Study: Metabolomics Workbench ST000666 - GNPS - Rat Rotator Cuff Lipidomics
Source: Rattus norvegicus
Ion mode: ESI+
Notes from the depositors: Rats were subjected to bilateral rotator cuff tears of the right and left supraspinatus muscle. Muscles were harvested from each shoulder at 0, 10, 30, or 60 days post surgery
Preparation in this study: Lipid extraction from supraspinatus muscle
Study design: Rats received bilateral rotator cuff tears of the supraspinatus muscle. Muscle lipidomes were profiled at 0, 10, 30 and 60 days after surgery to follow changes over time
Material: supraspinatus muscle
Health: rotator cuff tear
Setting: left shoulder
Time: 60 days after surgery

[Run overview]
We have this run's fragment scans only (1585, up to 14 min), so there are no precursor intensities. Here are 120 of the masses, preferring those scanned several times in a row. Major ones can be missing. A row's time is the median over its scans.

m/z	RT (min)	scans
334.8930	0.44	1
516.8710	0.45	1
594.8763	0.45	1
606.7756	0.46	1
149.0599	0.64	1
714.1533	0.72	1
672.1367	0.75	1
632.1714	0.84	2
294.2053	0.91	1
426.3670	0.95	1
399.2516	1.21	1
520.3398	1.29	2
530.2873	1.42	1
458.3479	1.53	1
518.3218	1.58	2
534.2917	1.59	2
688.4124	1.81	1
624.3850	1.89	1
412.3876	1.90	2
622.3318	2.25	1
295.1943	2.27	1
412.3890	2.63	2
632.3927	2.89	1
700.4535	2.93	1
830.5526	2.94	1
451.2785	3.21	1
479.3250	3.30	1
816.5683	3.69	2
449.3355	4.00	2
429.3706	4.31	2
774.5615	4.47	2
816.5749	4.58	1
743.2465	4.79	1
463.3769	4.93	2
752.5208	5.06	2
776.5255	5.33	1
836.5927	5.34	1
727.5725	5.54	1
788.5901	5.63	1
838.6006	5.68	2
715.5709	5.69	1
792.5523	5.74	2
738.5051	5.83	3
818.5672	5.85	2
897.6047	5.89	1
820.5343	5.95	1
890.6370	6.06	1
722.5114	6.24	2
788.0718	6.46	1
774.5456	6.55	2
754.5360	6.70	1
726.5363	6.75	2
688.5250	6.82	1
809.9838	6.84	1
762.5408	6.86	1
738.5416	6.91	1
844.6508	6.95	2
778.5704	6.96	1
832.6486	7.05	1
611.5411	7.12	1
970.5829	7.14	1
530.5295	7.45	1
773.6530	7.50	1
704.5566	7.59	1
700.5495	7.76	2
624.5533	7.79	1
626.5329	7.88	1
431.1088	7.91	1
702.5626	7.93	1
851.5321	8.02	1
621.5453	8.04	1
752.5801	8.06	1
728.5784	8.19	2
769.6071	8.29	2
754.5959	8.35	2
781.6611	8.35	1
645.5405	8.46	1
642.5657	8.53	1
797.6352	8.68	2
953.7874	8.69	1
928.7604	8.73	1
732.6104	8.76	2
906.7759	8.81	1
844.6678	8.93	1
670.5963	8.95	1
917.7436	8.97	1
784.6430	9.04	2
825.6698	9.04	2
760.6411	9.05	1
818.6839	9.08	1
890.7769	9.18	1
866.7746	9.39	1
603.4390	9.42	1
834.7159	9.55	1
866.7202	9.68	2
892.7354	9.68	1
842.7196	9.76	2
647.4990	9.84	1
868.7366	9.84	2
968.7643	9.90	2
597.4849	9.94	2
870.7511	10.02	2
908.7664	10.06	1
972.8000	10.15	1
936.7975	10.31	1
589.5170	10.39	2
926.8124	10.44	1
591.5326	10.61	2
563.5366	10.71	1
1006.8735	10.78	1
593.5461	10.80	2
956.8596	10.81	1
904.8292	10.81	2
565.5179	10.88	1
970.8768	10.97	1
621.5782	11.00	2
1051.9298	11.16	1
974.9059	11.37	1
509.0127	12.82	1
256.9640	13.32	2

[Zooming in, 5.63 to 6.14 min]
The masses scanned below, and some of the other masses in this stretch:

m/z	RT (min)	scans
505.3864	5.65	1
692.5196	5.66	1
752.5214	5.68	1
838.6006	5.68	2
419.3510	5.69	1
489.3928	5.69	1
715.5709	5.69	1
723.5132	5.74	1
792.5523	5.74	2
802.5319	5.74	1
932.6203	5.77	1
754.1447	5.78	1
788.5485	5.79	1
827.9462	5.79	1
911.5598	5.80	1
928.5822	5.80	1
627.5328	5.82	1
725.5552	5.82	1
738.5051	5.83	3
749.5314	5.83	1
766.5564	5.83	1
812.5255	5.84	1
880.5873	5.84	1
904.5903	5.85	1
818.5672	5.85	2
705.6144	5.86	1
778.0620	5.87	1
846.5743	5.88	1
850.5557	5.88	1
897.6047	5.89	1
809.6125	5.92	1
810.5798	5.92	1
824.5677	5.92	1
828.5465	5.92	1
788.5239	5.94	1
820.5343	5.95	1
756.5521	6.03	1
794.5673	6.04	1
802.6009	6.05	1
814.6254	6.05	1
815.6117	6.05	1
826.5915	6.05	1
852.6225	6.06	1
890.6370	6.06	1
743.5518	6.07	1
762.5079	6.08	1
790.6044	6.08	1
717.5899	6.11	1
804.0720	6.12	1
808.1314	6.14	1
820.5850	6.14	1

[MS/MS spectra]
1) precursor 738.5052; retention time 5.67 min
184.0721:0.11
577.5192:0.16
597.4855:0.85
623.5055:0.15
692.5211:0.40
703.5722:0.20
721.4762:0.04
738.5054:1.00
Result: Tentative composition C41H73NO8P+.

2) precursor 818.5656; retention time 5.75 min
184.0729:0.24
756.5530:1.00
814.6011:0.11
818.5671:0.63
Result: Tentative composition C47H81NO8P+. This scan alone may not settle the call.

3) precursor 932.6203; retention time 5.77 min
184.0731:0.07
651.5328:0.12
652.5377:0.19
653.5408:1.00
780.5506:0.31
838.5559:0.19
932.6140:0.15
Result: Tentative composition C49H91NO13P+.
Peaks: 184.0731: C5H15NO4P+ | 651.5328: C36H76O7P+ | 652.5377: C35H74NO9+ | 653.5408: C42H71NO4+• | 838.5559: C46H81NO10P+ | 932.6140: C49H91NO13P+ precursor

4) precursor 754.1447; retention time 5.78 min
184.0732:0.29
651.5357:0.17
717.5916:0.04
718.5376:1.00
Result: Tentative composition C47H25NNaO8+. Some main peaks are unassigned, so the spectrum may be mixed.

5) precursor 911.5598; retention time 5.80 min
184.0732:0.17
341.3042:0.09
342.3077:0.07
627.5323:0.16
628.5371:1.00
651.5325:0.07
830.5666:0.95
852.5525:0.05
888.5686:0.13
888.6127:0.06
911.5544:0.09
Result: Probably PI 40:6, C49H83O13P, as [M+H]+. This scan alone may not settle the call.
Peaks: 341.3042: C21H41O3+ | 627.5323: C41H71O4+ | 911.5544: C49H84O13P+ precursor

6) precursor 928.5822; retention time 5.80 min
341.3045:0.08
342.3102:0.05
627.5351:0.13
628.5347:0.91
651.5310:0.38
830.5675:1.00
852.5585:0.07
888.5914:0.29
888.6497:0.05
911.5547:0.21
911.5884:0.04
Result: Appears at about the same time as scan 5, and the two masses fit one molecule, C49H83O13P, as [M+H]+ there and [M+NH4]+ here. The ion is then C49H87NO13P+.
Peaks: 341.3045: C21H41O3+ | 627.5351: C41H71O4+ | 852.5585: C43H83NO13P+ (loss of C6H4)

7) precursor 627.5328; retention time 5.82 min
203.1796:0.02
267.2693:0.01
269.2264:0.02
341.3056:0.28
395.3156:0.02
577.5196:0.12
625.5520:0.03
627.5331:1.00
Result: C41H71O4+; most likely C41H72O5 as [M+H-H2O]+. No structure assigned.
Peaks: 203.1796: C15H23+ | 267.2693: C18H35O+ | 269.2264: C20H29+ | 341.3056: C21H41O3+ | 395.3156: C24H43O4+ | 577.5196: C37H69O4+ (loss of C4H2) | 627.5331: C41H71O4+ precursor

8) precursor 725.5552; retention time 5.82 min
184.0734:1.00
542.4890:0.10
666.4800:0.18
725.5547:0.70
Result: Lipid SM 36:4;O2 (C41H77N2O6P, [M+H]+); chains and positions are not fixed.
Peaks: 184.0734: C5H15NO4P+ | 725.5547: C41H78N2O6P+ precursor

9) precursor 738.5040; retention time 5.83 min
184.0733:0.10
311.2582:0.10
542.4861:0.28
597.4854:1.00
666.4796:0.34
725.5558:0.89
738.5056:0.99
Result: Composition C41H73NO8P+; not identified further.

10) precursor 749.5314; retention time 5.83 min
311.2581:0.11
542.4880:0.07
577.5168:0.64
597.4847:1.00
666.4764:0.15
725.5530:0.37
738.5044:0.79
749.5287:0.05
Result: Tentative composition C40H78O10P+. Likely class: Glycerophospholipids.
Peaks: 311.2581: C19H35O3+ | 577.5168: C37H69O4+ | 749.5287: C40H78O10P+ precursor

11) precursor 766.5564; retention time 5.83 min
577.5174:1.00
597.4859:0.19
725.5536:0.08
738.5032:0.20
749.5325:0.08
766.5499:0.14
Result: Lipid: PG 34:1 (C40H77O10P, [M+NH4]+).
Peaks: 577.5174: C37H69O4+ | 749.5325: C40H78O10P+ (loss of NH3)

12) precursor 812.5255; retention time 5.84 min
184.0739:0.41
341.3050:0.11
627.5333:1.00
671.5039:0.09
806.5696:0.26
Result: Tentative composition C47H75NO8P+. This scan alone may not settle the call.
Peaks: 184.0739: C5H15NO4P+ | 341.3050: C21H41O3+ | 627.5333: C41H71O4+ | 671.5039: C45H67O4+

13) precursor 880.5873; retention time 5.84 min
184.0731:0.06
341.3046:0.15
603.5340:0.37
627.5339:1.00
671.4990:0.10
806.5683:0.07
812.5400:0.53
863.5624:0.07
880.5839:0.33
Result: Tentative composition C45H87NO13P+. Likely class: Glycerophospholipids. This scan alone may not settle the call.
Peaks: 184.0731: C5H15NO4P+ | 341.3046: C21H41O3+ | 603.5340: C39H71O4+ | 812.5400: C44H79NO10P+ | 863.5624: C45H84O13P+ (loss of NH3) | 880.5839: C45H87NO13P+ precursor

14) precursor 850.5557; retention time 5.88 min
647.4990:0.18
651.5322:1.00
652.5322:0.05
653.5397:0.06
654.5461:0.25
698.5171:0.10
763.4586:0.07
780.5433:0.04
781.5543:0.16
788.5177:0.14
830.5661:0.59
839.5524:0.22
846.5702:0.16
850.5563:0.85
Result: Composition C47H81NO10P+; not identified further.

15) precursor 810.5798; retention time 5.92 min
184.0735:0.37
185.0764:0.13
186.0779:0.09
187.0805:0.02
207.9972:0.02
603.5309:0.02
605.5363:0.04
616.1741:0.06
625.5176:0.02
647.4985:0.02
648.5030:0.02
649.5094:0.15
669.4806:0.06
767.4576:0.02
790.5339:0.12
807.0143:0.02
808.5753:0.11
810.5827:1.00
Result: Tentative composition C49H81NO6P+.

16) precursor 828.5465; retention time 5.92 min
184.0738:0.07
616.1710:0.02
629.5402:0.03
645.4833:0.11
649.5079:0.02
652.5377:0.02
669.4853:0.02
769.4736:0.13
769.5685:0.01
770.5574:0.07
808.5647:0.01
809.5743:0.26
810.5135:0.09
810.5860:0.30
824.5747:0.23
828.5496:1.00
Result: Tentative composition C46H80NNaO8P+.

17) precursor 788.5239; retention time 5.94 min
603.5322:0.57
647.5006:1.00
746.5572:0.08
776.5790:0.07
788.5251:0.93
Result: PE 40:8, C45H74NO8P, [M+H]+; phosphatidylethanolamine by its class-specific fragments.
Peaks: 603.5322: C39H71O4+ | 788.5251: C45H75NO8P+ precursor

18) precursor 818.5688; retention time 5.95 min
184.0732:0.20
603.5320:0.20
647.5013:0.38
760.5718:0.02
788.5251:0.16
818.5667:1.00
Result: Tentative composition C47H81NO8P+.
Peaks: 184.0732: C5H15NO4P+ | 603.5320: C39H71O4+ | 788.5251: C45H75NO8P+ (loss of C2H6) | 818.5667: C47H81NO8P+ precursor

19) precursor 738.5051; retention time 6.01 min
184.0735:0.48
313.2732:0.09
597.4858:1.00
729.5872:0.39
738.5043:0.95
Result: Composition C41H73NO8P+; not identified further.

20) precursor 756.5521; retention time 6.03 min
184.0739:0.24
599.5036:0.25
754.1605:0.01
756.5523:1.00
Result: phosphatidylcholine; PC 34:3; C42H78NO8P; [M+H]+.
Peaks: 184.0739: C5H15NO4P+ | 599.5036: C39H67O4+ | 756.5523: C42H79NO8P+ precursor

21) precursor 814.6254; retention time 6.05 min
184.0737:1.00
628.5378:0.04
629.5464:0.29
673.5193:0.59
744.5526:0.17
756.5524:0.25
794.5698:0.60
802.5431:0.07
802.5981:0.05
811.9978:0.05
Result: Fragments are those of a phosphatidylcholine. Mass fits PC 38:2, C46H88NO8P, as [M+H]+.
Peaks: 184.0737: C5H15NO4P+ | 629.5464: C41H73O4+ | 673.5193: C38H74O7P+ | 744.5526: C41H79NO8P+ (loss of C5H10) | 756.5524: C42H79NO8P+ (loss of C4H10)

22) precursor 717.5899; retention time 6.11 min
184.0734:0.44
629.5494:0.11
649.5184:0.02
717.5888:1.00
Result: Fragments are those of a sphingomyelin. Mass fits SM 35:1;O2, C40H81N2O6P, as [M+H]+.
Peaks: 184.0734: C5H15NO4P+ | 717.5888: C40H82N2O6P+ precursor

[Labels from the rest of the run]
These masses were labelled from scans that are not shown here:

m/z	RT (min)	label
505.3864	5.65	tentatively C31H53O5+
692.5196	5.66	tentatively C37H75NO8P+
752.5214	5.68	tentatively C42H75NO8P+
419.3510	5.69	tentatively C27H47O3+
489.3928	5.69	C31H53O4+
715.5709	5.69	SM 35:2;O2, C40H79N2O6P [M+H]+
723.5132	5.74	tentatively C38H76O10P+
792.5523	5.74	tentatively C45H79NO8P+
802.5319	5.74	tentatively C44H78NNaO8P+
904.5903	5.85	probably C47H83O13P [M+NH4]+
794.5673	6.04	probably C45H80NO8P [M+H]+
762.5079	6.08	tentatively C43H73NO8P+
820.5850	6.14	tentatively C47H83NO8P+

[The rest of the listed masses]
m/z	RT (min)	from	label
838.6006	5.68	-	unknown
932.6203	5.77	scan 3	tentatively C49H91NO13P+
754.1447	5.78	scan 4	tentatively C47H25NNaO8+ (the spectrum may be mixed)
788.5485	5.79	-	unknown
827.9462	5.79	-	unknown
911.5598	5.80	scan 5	likely PI 40:6, C49H83O13P [M+H]+
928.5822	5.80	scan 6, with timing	probably [M+NH4]+ of the molecule that gives 911.5598 (likely PI 40:6)
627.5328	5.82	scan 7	probably C41H72O5 [M+H-H2O]+
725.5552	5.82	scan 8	SM 36:4;O2, C41H77N2O6P [M+H]+
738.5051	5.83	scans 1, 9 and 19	tentatively C41H73NO8P+
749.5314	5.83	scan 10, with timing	probably [M+H]+ of the molecule that gives 766.5564 (PG 34:1 or its isomer BMP)
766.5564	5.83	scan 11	PG 34:1 or its isomer BMP, C40H77O10P [M+NH4]+
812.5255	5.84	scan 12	tentatively C47H75NO8P+
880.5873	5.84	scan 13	tentatively C45H87NO13P+
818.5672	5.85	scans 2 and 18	tentatively C47H81NO8P+
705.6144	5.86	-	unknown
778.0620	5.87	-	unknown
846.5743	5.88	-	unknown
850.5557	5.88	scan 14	probably C47H81NO10P+
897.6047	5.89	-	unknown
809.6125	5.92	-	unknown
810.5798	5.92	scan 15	tentatively C49H81NO6P+
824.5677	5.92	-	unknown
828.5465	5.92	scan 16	tentatively C46H80NNaO8P+
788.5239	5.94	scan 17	PE 40:8, C45H74NO8P [M+H]+
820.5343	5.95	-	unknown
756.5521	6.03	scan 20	PC 34:3, C42H78NO8P [M+H]+
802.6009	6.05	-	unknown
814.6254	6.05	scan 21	PC 38:2, C46H88NO8P [M+H]+
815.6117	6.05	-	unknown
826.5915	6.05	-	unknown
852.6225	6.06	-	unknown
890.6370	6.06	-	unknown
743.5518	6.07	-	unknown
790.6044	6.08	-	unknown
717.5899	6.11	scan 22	SM 35:1;O2, C40H81N2O6P [M+H]+
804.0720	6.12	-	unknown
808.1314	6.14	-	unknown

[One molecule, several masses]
- At 5.80 min, 2 masses probably come from one molecule, likely PI 40:6 (C49H83O13P): 911.5598 [M+H]+ and 928.5822 [M+NH4]+.
- At 5.83 min, 2 masses probably come from one molecule, PG 34:1 or its isomer BMP (C40H77O10P): 766.5564 [M+NH4]+ and 749.5314 [M+H]+.